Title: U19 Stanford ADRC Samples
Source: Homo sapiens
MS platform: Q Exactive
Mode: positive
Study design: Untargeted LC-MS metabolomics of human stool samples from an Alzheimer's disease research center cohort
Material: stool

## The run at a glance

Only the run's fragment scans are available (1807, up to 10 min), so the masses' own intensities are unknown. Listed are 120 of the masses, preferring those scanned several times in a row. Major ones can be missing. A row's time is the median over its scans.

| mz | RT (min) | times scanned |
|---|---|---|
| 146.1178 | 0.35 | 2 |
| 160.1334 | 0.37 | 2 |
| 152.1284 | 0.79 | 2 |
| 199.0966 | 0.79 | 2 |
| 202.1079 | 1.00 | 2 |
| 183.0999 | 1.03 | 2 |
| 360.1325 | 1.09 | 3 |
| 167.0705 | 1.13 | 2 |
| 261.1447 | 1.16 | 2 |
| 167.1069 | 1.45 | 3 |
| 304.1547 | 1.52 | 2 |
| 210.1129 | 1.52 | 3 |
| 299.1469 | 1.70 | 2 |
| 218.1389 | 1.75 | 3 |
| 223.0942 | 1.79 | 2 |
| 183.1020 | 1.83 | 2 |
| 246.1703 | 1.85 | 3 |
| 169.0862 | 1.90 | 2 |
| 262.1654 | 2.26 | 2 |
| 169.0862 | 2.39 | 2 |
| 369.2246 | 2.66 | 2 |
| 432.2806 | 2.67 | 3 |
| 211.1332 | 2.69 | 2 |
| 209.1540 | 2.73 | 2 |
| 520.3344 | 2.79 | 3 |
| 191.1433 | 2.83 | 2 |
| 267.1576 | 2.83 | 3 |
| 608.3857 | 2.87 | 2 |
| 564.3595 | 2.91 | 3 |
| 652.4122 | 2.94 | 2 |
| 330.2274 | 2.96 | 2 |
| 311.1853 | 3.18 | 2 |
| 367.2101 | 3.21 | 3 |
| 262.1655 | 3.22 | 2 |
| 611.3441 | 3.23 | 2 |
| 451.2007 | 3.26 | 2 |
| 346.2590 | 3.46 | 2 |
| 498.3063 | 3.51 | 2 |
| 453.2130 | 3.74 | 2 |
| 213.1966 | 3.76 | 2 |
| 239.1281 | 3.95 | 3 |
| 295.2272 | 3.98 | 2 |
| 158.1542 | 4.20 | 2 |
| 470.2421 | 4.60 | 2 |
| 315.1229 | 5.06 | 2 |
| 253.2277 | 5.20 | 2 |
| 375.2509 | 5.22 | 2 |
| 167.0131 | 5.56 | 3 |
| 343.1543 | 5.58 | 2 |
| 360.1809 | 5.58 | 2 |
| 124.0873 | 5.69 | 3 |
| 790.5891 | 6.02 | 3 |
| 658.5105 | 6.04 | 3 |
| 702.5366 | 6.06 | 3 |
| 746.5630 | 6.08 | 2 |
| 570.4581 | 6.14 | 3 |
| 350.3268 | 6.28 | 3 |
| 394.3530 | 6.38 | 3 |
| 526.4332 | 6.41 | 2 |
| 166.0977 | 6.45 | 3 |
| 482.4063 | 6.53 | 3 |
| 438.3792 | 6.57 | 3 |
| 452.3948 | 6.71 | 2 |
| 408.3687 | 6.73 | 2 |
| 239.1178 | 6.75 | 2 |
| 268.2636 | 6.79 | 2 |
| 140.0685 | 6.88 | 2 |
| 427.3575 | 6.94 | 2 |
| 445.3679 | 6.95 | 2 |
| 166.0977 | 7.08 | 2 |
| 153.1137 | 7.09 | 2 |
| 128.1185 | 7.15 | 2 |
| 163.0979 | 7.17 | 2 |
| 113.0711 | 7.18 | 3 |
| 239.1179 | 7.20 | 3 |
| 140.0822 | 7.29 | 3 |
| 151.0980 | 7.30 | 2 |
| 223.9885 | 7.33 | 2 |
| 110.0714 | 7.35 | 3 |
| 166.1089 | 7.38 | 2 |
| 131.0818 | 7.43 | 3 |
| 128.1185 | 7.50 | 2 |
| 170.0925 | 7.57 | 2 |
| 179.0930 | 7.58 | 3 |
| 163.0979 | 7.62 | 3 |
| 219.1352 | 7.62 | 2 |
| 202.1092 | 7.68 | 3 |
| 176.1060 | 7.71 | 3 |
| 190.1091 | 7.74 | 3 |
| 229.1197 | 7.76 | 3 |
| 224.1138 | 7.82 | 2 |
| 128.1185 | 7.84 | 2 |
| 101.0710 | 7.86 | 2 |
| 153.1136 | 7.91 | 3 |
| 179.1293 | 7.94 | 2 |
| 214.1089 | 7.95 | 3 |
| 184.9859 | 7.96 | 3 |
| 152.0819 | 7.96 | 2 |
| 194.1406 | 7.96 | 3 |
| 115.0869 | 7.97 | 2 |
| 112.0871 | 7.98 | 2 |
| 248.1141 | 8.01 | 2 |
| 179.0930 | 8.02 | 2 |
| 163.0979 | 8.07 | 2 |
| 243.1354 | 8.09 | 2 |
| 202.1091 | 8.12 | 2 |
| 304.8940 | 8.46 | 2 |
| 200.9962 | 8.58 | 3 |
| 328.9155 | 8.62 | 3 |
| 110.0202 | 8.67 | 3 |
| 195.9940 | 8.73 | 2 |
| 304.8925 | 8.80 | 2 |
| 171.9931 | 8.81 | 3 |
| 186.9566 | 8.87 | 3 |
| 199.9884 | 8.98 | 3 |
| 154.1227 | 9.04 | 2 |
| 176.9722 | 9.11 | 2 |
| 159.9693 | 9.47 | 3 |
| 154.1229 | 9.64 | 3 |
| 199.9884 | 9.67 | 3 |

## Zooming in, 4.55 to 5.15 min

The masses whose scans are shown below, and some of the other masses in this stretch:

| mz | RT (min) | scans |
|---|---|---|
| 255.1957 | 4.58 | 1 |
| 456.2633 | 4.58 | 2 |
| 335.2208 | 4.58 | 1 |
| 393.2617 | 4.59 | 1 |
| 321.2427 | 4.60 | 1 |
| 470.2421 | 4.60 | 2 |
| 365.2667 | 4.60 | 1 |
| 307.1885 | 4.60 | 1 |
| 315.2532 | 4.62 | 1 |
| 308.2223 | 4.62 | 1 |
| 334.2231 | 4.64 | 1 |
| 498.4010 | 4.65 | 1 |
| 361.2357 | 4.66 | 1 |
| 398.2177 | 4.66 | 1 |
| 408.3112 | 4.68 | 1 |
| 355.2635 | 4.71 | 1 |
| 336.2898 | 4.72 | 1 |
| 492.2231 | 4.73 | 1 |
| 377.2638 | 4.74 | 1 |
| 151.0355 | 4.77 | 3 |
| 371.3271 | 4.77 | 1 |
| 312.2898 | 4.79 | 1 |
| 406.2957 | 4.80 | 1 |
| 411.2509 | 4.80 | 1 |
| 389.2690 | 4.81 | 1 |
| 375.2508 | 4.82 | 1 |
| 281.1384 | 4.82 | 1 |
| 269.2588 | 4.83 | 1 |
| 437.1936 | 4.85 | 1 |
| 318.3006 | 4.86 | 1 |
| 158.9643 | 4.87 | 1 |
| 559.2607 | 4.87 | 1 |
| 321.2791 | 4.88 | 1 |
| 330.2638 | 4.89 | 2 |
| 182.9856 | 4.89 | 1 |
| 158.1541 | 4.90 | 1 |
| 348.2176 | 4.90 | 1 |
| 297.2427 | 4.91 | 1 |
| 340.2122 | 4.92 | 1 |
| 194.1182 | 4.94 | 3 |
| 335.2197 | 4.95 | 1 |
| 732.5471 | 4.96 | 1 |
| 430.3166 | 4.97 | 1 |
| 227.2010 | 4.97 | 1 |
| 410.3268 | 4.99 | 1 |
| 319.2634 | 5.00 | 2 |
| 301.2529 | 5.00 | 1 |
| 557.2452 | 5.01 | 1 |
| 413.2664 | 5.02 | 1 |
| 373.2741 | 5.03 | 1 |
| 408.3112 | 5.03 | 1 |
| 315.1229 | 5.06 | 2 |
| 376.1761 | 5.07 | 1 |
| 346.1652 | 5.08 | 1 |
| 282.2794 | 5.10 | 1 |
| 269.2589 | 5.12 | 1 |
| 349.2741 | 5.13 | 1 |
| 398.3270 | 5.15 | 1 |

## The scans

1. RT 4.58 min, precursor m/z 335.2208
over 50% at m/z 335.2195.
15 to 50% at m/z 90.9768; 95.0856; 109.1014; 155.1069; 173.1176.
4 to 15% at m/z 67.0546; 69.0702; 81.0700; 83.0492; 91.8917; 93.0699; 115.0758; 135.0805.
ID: Best ion formula, uncertain: C18H32NaO4+. This scan alone may not settle the call.
Peak assignments:
  335.2195: precursor
  173.1176: C9H17O3+
  155.1069: C9H15O2+
  135.0805: C9H11O+
  115.0758: C6H11O2+
  109.1014: C8H13+
  95.0856: C7H11+
  93.0699: C7H9+
  83.0492: C5H7O+
  81.0700: C6H9+
  69.0702: C5H9+
  67.0546: C5H7+

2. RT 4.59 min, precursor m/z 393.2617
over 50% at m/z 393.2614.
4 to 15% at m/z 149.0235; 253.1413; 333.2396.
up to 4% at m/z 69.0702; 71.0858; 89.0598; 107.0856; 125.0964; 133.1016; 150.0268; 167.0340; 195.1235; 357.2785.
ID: Ion C21H38NaO5+, likely [M+Na]+ of C21H38O5; structure open.
Peak assignments:
  393.2614: precursor
  333.2396: C19H34NaO3+ loss of C2H4O2
  253.1413: C12H22NaO4+
  195.1235: C8H19O5+
  133.1016: C10H13+
  125.0964: C8H13O+
  107.0856: C8H11+
  71.0858: C5H11+
  69.0702: C5H9+
Candidates for C21H38O5 [M+Na]+, with the chance of each:
  1,4r-diacetoxy-2r-hydroxy-n-heptadeca-16-ene, C=CCCCCCCCCCCCC(CC(O)COC(C)=O)OC(C)=O 0.05
  [(2R,4R)-2-acetyloxy-1-hydroxyheptadec-16-en-4-yl] acetate, C=CCCCCCCCCCCCC(CC(CO)OC(C)=O)OC(C)=O 0.03
  something else 0.92

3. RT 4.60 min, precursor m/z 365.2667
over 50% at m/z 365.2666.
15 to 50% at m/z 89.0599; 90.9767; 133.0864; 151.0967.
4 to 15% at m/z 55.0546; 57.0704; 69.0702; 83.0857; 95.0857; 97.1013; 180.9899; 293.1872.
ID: Low-mass fragments fit 133.0864 C6H13O3+, 97.1013 C7H13+, 95.0857 C7H11+, 89.0599 C4H9O2+, 83.0857 C6H11+, 69.0702 C5H9+, 57.0704 C4H9+, 55.0546 C4H7+. Possible markers: 133.0864 (polyethylene glycol unit), 89.0599 (polyethylene glycol unit). Candidate ion formulas, none certain: C20H38NaO4+ 0.17.

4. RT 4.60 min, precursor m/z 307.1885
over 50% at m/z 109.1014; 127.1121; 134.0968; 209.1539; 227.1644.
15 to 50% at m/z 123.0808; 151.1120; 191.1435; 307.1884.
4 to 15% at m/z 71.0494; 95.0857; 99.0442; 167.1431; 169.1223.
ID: Best ion formula, uncertain: C16H28NaO4+. Another ion of the same compound would help confirm this.
Peak assignments:
  307.1884: precursor
  227.1644: C13H23O3+ loss of C3H5NaO
  209.1539: C13H21O2+ loss of C3H7NaO2
  191.1435: C13H19O+
  169.1223: C10H17O2+
  167.1431: C11H19O+
  151.1120: C10H15O+
  127.1121: C8H15O+
  123.0808: C8H11O+
  109.1014: C8H13+
  99.0442: C5H7O2+
  95.0857: C7H11+
  71.0494: C4H7O+

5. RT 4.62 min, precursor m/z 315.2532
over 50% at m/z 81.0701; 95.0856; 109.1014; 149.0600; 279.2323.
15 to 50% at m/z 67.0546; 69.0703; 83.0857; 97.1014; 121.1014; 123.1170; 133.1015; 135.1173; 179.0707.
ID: Ion C18H35O4+, likely [M+H]+ of C18H34O4; structure open.
Peak assignments:
  279.2323: C18H31O2+ loss of 2 H2O
  135.1173: C10H15+
  133.1015: C10H13+
  123.1170: C9H15+
  121.1014: C9H13+
  109.1014: C8H13+
  97.1014: C7H13+
  95.0856: C7H11+
  83.0857: C6H11+
  81.0701: C6H9+
  69.0703: C5H9+
  67.0546: C5H7+
Candidates for C18H34O4 [M+H]+, with the chance of each:
  18-hydroxy-(9,10)-epoxy-octadecanoate, O=C(O)CCCCCCCC1OC1CCCCCCCCO 0.10
  something else 0.90

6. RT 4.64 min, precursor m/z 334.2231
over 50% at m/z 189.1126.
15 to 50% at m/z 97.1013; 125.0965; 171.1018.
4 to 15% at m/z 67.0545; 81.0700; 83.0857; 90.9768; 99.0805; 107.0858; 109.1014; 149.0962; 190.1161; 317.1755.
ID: Ion C16H32NO6+, likely [M+NH4]+ of C16H28O6; structure open.
Peak assignments:
  189.1126: C9H17O4+
  171.1018: C9H15O3+
  149.0962: C10H13O+
  125.0965: C8H13O+
  109.1014: C8H13+
  107.0858: C8H11+
  99.0805: C6H11O+
  97.1013: C7H13+
  83.0857: C6H11+
  81.0700: C6H9+
  67.0545: C5H7+
Candidates for C16H28O6 [M+NH4]+, with the chance of each:
  9-(hexanoyloxymethoxy)-9-oxononanoic acid, CCCCCC(=O)OCOC(=O)CCCCCCCC(=O)O 0.29
  something else 0.71

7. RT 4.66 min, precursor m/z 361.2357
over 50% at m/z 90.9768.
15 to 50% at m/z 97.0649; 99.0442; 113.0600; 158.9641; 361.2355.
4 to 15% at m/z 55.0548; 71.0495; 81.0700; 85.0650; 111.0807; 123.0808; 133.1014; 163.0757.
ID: Best ion formula, uncertain: C20H34NaO4+. This scan alone may not settle the call.
Peak assignments:
  361.2355: precursor
  163.0757: C10H11O2+
  133.1014: C10H13+
  123.0808: C8H11O+
  113.0600: C6H9O2+
  111.0807: C7H11O+
  99.0442: C5H7O2+
  97.0649: C6H9O+
  85.0650: C5H9O+
  81.0700: C6H9+
  71.0495: C4H7O+
  55.0548: C4H7+

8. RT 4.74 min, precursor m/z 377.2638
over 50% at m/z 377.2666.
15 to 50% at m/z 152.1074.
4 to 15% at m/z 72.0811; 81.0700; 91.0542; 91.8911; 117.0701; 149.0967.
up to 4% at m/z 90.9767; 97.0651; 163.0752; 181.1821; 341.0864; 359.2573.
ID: Low-mass fragments fit 152.1074 C9H14NO+, 149.0967 C10H13O+, 117.0701 C9H9+, 97.0651 C6H9O+, 91.0542 C7H7+, 81.0700 C6H9+, 72.0811 C4H10N+. Possible markers: 91.0542 (benzyl or tropylium). Candidate ion formulas, none certain: C18H37N2O6+ 0.14.

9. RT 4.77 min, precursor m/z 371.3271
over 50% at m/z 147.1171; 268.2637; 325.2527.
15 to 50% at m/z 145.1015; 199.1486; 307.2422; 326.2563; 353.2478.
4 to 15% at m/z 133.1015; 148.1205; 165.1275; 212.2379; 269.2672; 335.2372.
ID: Best ion formula, uncertain: C21H43N2O3+.
Peak assignments:
  268.2637: C17H34NO+
  212.2379: C14H30N+
  199.1486: C15H19+
  165.1275: C11H17O+
  147.1171: C11H15+
  145.1015: C11H13+
  133.1015: C10H13+

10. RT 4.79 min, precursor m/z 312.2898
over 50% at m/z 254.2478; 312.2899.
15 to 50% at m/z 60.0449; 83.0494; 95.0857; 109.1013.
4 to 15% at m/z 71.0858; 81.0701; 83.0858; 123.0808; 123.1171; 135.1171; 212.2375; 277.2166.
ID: Best ion formula, uncertain: C19H38NO2+.
Peak assignments:
  312.2899: precursor
  254.2478: C16H32NO+ loss of C3H6O
  212.2375: C14H30N+
  135.1171: C10H15+
  123.1171: C9H15+
  123.0808: C8H11O+
  109.1013: C8H13+
  95.0857: C7H11+
  83.0858: C6H11+
  83.0494: C5H7O+
  81.0701: C6H9+
  71.0858: C5H11+
  60.0449: C2H6NO+

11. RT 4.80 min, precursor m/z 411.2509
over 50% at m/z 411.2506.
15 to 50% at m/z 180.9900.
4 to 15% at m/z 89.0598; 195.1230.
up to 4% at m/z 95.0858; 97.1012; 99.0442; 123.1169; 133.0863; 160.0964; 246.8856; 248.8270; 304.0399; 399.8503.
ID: Ion C24H36NaO4+, likely [M+Na]+ of C24H36O4; structure open. Likely class: Steroids and steroid derivatives. Another ion of the same compound would help confirm this.
Peak assignments:
  411.2506: precursor
  123.1169: C9H15+
  99.0442: C5H7O2+
  97.1012: C7H13+
  95.0858: C7H11+

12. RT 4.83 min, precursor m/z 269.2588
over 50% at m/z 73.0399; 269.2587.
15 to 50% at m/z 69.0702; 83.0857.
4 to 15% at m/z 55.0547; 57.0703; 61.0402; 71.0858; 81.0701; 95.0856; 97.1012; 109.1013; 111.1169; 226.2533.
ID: Ion C16H33N2O+, likely [M+H]+ of C16H32N2O; structure open.
Peak assignments:
  269.2587: precursor
  226.2533: C15H32N+ loss of HNCO
  111.1169: C8H15+
  109.1013: C8H13+
  97.1012: C7H13+
  95.0856: C7H11+
  83.0857: C6H11+
  81.0701: C6H9+
  73.0399: C2H5N2O+
  71.0858: C5H11+
  69.0702: C5H9+
  57.0703: C4H9+
  55.0547: C4H7+

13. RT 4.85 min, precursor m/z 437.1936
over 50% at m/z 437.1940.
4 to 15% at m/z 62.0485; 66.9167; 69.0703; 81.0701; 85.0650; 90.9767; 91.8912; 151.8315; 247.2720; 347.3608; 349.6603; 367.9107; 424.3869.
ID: Best ion formula, uncertain: C24H30NaO6+. This scan alone may not settle the call.

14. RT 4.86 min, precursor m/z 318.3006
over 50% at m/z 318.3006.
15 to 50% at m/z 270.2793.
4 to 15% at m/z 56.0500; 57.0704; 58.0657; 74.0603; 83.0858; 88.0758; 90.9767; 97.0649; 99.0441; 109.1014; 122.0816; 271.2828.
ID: Best ion formula, uncertain: C18H40NO3+.
Peak assignments:
  318.3006: precursor
  270.2793: C17H36NO+ loss of CH4O2
  122.0816: C4H12NO3+
  109.1014: C8H13+
  99.0441: C5H7O2+
  97.0649: C6H9O+
  88.0758: C4H10NO+
  83.0858: C6H11+
  74.0603: C3H8NO+
  58.0657: C3H8N+
  57.0704: C4H9+
  56.0500: C3H6N+

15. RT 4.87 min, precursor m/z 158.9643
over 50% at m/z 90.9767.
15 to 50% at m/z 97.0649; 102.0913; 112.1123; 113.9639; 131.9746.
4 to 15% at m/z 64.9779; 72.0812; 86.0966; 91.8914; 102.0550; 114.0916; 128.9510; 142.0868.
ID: Likely salt cluster ion. This scan alone may not settle the call.

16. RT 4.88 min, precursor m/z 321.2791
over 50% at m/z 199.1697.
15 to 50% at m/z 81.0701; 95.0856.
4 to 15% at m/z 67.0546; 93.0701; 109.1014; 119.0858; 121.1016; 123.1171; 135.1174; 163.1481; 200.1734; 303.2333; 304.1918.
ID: Best ion formula, uncertain: C21H37O2+. This scan alone may not settle the call.
Peak assignments:
  199.1697: C12H23O2+
  163.1481: C12H19+
  135.1174: C10H15+
  123.1171: C9H15+
  121.1016: C9H13+
  119.0858: C9H11+
  109.1014: C8H13+
  95.0856: C7H11+
  93.0701: C7H9+
  81.0701: C6H9+
  67.0546: C5H7+
Candidates for C21H36O2 [M+H]+, with the chance of each:
  pregnanediol, CC(O)C1CCC2C3CCC4CC(O)CCC4(C)C3CCC12C 0.09
  something else 0.91

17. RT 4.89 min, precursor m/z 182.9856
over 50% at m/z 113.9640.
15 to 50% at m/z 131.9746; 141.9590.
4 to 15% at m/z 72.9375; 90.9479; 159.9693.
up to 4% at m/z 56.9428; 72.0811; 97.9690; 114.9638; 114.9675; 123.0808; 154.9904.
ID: Likely inorganic or metal-containing ion.

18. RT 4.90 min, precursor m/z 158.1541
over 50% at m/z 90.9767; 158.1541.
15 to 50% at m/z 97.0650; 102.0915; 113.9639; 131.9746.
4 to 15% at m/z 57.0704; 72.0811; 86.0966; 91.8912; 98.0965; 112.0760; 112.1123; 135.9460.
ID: Best ion formula, uncertain: C9H20NO+. This spectrum alone may not be enough to confirm it.

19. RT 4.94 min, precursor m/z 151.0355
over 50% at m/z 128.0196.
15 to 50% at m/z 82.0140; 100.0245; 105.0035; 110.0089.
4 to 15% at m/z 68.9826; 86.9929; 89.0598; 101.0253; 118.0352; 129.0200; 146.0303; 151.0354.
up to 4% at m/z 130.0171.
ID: Likely magnesium adduct ion: MgC5H7N2O2+.

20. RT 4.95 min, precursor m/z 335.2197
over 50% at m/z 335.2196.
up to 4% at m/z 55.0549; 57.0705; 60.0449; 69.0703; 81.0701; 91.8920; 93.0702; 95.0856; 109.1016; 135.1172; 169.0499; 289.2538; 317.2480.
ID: Best ion formula, uncertain: C18H32NaO4+. This scan alone may not settle the call.
Peak assignments:
  335.2196: precursor
  135.1172: C10H15+
  109.1016: C8H13+
  95.0856: C7H11+
  93.0702: C7H9+
  81.0701: C6H9+
  69.0703: C5H9+
  57.0705: C4H9+
  55.0549: C4H7+

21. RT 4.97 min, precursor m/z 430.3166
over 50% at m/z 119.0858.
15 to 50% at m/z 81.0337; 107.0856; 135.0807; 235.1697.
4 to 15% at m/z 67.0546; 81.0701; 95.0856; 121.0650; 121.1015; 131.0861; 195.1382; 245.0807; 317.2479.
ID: Best ion formula, uncertain: C23H44NO6+.
Peak assignments:
  317.2479: C21H33O2+
  235.1697: C15H23O2+
  195.1382: C12H19O2+
  135.0807: C9H11O+
  131.0861: C10H11+
  121.1015: C9H13+
  121.0650: C8H9O+
  119.0858: C9H11+
  107.0856: C8H11+
  95.0856: C7H11+
  81.0701: C6H9+
  81.0337: C5H5O+
  67.0546: C5H7+

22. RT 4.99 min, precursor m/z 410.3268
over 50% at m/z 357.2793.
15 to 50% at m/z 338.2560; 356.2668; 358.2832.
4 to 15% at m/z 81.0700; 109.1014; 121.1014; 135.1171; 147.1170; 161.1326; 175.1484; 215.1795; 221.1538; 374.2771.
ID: Likely Deoxycholic acid, CC(CCC(=O)O)C1CCC2C3CCC4CC(O)CCC4(C)C3CC(O)C12C or a close isomer (C24H40O4, [M+NH4]+). Likely class: Steroids and steroid derivatives.
Peak assignments:
  357.2793: C24H37O2+ loss of 2 H2O + NH3
  221.1538: C14H21O2+
  215.1795: C16H23+
  175.1484: C13H19+
  161.1326: C12H17+
  147.1170: C11H15+
  135.1171: C10H15+
  121.1014: C9H13+
  109.1014: C8H13+
  81.0700: C6H9+
Candidates for C24H40O4 [M+NH4]+, with the chance of each:
  Deoxycholic acid, CC(CCC(=O)O)C1CCC2C3CCC4CC(O)CCC4(C)C3CC(O)C12C 0.39
  Hyodeoxycholic acid, CC(CCC(=O)O)C1CCC2C3CC(O)C4CC(O)CCC4(C)C3CCC12C 0.08
  ChenoDeoxyCholic acid, CC(CCC(=O)O)C1CCC2C3C(O)CC4CC(O)CCC4(C)C3CCC12C 0.08
  CC(CCC(=O)O)C1CCC2C3CCC4CC(O)CCC4(C)C3C(O)CC12C 0.04
  11beta,12beta-Dihydroxy-5beta-cholan-24-oic Acid, CC(CCC(=O)O)C1CCC2C3CCC4CCCCC4(C)C3C(O)C(O)C12C 0.04
  something else 0.37

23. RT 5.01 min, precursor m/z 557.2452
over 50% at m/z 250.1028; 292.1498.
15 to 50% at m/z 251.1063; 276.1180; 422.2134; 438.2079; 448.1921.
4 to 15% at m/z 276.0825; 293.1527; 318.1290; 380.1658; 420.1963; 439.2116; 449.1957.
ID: Tentatively O-Hydroxyatorvastatin lactone, CC(C)c1c(C(=O)Nc2ccccc2O)c(-c2ccccc2)c(-c2ccc(F)cc2)n1CCC1CC(O)CC(=O)O1 or a related isomer (C33H33FN2O5, [M+H]+). Likely class: Pyrroles.
Peak assignments:
  292.1498: C20H19FN+
  276.1180: C19H15FN+
  250.1028: C17H13FN+
Candidates for C33H33FN2O5 [M+H]+, with the chance of each:
  O-Hydroxyatorvastatin lactone, CC(C)c1c(C(=O)Nc2ccccc2O)c(-c2ccccc2)c(-c2ccc(F)cc2)n1CCC1CC(O)CC(=O)O1 0.20
  P-Hydroxyatorvastatin lactone, CC(C)c1c(C(=O)Nc2ccc(O)cc2)c(-c2ccccc2)c(-c2ccc(F)cc2)n1CCC1CC(O)CC(=O)O1 0.09
  something else 0.71

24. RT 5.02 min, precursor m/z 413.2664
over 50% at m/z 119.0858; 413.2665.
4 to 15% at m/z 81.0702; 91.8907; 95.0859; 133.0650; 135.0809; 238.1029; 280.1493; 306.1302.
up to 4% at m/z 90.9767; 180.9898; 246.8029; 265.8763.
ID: Best ion formula, uncertain: C24H38NaO4+. This scan alone may not settle the call.
Peak assignments:
  413.2665: precursor
  135.0809: C9H11O+
  133.0650: C9H9O+
  119.0858: C9H11+
  95.0859: C7H11+
  81.0702: C6H9+

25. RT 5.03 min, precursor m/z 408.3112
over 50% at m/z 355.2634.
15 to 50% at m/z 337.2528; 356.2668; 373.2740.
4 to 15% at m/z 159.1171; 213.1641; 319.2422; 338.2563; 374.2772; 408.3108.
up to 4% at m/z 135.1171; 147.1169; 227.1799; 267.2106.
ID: Tentatively 7alpha-hydroxy-3-oxo-5beta-cholan-24-oate, CC(CCC(=O)O)C1CCC2C3C(O)CC4CC(=O)CCC4(C)C3CCC12C or a related isomer (C24H38O4, [M+NH4]+). Likely class: Steroids and steroid derivatives.
Peak assignments:
  408.3108: precursor
  373.2740: C24H37O3+ loss of H2O + NH3
  355.2634: C24H35O2+ loss of 2 H2O + NH3
  337.2528: C24H33O+
  319.2422: C24H31+
  213.1641: C16H21+
  159.1171: C12H15+
Candidates for C24H38O4 [M+NH4]+, with the chance of each:
  7alpha-hydroxy-3-oxo-5beta-cholan-24-oate, CC(CCC(=O)O)C1CCC2C3C(O)CC4CC(=O)CCC4(C)C3CCC12C 0.41
  12alpha-hydroxy-3-oxo-5beta-cholan-24-oate, CC(CCC(=O)O)C1CCC2C3CCC4CC(=O)CCC4(C)C3CC(O)C12C 0.24
  3beta-Hydroxy-11-oxo-5beta-cholan-24-oic Acid, CC(CCC(=O)O)C1CCC2C3CCC4CC(O)CCC4(C)C3C(=O)CC12C 0.06
  CC(CCC(=O)O)C1CCC2C3CC(=O)C4CC(O)CCC4(C)C3CCC12C 0.05
  something else 0.24

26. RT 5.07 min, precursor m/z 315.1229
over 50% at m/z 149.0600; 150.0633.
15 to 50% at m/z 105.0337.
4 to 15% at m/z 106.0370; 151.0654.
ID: [M+H]+ of C18H18O5; best candidate, uncertain: Diethylene glycol dibenzoate, O=C(OCCOCCOC(=O)c1ccccc1)c1ccccc1.
Peak assignments:
  149.0600: C9H9O2+
  105.0337: C7H5O+
Candidates for C18H18O5 [M+H]+, with the chance of each:
  Diethylene glycol dibenzoate, O=C(OCCOCCOC(=O)c1ccccc1)c1ccccc1 0.52
  something else 0.48

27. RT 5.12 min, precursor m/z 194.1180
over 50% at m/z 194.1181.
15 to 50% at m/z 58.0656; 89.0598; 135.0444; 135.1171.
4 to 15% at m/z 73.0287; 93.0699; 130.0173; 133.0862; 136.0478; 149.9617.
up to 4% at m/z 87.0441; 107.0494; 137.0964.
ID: Best ion formula, uncertain: C11H16NO2+.
Peak assignments:
  194.1181: precursor
  137.0964: C9H13O+ loss of C2H3NO
  135.1171: C10H15+ loss of CHNO2
  135.0444: C8H7O2+ loss of C3H9N
  107.0494: C7H7O+ loss of C4H9NO
  93.0699: C7H9+
  87.0441: C4H7O2+
  73.0287: C3H5O2+
  58.0656: C3H8N+

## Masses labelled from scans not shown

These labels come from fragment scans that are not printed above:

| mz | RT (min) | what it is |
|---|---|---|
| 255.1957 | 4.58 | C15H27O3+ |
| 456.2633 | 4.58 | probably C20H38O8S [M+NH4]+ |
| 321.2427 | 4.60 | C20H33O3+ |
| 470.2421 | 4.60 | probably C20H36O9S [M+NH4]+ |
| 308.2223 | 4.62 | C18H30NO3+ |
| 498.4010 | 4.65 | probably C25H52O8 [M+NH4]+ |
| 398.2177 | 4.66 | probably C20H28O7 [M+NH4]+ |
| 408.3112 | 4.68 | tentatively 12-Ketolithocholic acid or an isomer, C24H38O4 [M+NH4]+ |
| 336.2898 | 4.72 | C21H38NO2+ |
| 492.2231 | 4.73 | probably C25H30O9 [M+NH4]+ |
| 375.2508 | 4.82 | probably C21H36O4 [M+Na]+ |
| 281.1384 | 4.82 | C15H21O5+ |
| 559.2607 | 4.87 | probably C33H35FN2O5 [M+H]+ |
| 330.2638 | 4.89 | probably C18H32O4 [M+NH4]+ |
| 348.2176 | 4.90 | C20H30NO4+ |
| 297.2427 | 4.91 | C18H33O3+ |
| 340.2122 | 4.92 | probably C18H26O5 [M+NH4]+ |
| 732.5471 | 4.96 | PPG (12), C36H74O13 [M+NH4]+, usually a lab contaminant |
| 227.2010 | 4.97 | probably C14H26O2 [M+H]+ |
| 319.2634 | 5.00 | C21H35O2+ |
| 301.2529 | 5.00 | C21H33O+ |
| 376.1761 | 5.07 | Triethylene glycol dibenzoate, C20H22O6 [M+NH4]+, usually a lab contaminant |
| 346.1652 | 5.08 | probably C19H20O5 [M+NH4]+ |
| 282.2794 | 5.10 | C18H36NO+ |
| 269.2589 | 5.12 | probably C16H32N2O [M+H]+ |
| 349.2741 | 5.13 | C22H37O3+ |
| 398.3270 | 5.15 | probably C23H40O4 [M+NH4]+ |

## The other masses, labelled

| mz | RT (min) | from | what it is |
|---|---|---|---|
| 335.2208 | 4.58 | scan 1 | tentatively C18H32NaO4+ |
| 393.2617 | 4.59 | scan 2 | probably C21H38O5 [M+Na]+ |
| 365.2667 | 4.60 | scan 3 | unassigned |
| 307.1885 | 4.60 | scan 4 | tentatively C16H28NaO4+ |
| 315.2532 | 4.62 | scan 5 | probably C18H34O4 [M+H]+ |
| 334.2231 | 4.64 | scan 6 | probably C16H28O6 [M+NH4]+ |
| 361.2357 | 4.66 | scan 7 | tentatively C20H34NaO4+ |
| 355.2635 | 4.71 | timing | probably [M+H-2H2O]+ of the molecule that gives 408.3112 (tentatively 12-Ketolithocholic acid or an isomer) |
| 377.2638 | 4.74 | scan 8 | unassigned |
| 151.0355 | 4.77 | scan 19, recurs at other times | probably a magnesium adduct ion (perhaps background, or a peak's tail) |
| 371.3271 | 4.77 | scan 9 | tentatively C21H43N2O3+ |
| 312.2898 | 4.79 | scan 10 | tentatively C19H38NO2+ |
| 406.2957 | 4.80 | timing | probably [M+NH4]+ of the molecule that gives 411.2509 (C24H36O4) |
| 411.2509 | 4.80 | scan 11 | probably C24H36O4 [M+Na]+ |
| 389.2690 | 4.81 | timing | probably [M+H]+ of the molecule that gives 411.2509 (C24H36O4) |
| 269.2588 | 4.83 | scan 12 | probably C16H32N2O [M+H]+ |
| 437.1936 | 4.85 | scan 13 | tentatively C24H30NaO6+ |
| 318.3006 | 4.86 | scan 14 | tentatively C18H40NO3+ |
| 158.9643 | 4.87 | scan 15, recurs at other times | probably a salt cluster ion (perhaps background, or a peak's tail) |
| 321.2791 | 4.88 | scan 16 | tentatively C21H37O2+ |
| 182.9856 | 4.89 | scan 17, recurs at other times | probably an inorganic or metal-containing ion (perhaps background, or a peak's tail) |
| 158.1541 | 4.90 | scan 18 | tentatively C9H20NO+ |
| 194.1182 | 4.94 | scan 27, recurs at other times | tentatively C11H16NO2+ (perhaps background, or a peak's tail) |
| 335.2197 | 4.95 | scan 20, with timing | probably [M+Na]+ of the molecule that gives 330.2638 (C18H32O4) |
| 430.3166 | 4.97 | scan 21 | tentatively C23H44NO6+ |
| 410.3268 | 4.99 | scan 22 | likely Deoxycholic acid or an isomer, C24H40O4 [M+NH4]+ |
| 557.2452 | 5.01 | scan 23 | tentatively O-Hydroxyatorvastatin lactone or an isomer, C33H33FN2O5 [M+H]+ |
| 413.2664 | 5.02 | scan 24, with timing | probably [M+Na]+ of the molecule that gives 408.3112 (tentatively 7alpha-hydroxy-3-oxo-5beta-cholan-24-oate or an isomer) |
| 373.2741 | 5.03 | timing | probably [M+H-H2O]+ of the molecule that gives 408.3112 (tentatively 7alpha-hydroxy-3-oxo-5beta-cholan-24-oate or an isomer) |
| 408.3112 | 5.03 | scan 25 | tentatively 7alpha-hydroxy-3-oxo-5beta-cholan-24-oate or an isomer, C24H38O4 [M+NH4]+ |
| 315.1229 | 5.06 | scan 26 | tentatively Diethylene glycol dibenzoate, C18H18O5 [M+H]+, usually a lab contaminant |

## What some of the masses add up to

- At 4.68 min, 2 masses probably come from one molecule, tentatively 12-Ketolithocholic acid or an isomer (C24H38O4): 408.3112 [M+NH4]+ and 355.2635 [M+H-2H2O]+.
- At 4.80 min, 3 masses probably come from one molecule, C24H36O4: 411.2509 [M+Na]+, 389.2690 [M+H]+ and 406.2957 [M+NH4]+.
- At 4.89 min, 2 masses probably come from one molecule, C18H32O4: 330.2638 [M+NH4]+ and 335.2197 [M+Na]+.
- At 5.03 min, 3 masses probably come from one molecule, tentatively 7alpha-hydroxy-3-oxo-5beta-cholan-24-oate or an isomer (C24H38O4): 408.3112 [M+NH4]+, 413.2664 [M+Na]+ and 373.2741 [M+H-H2O]+.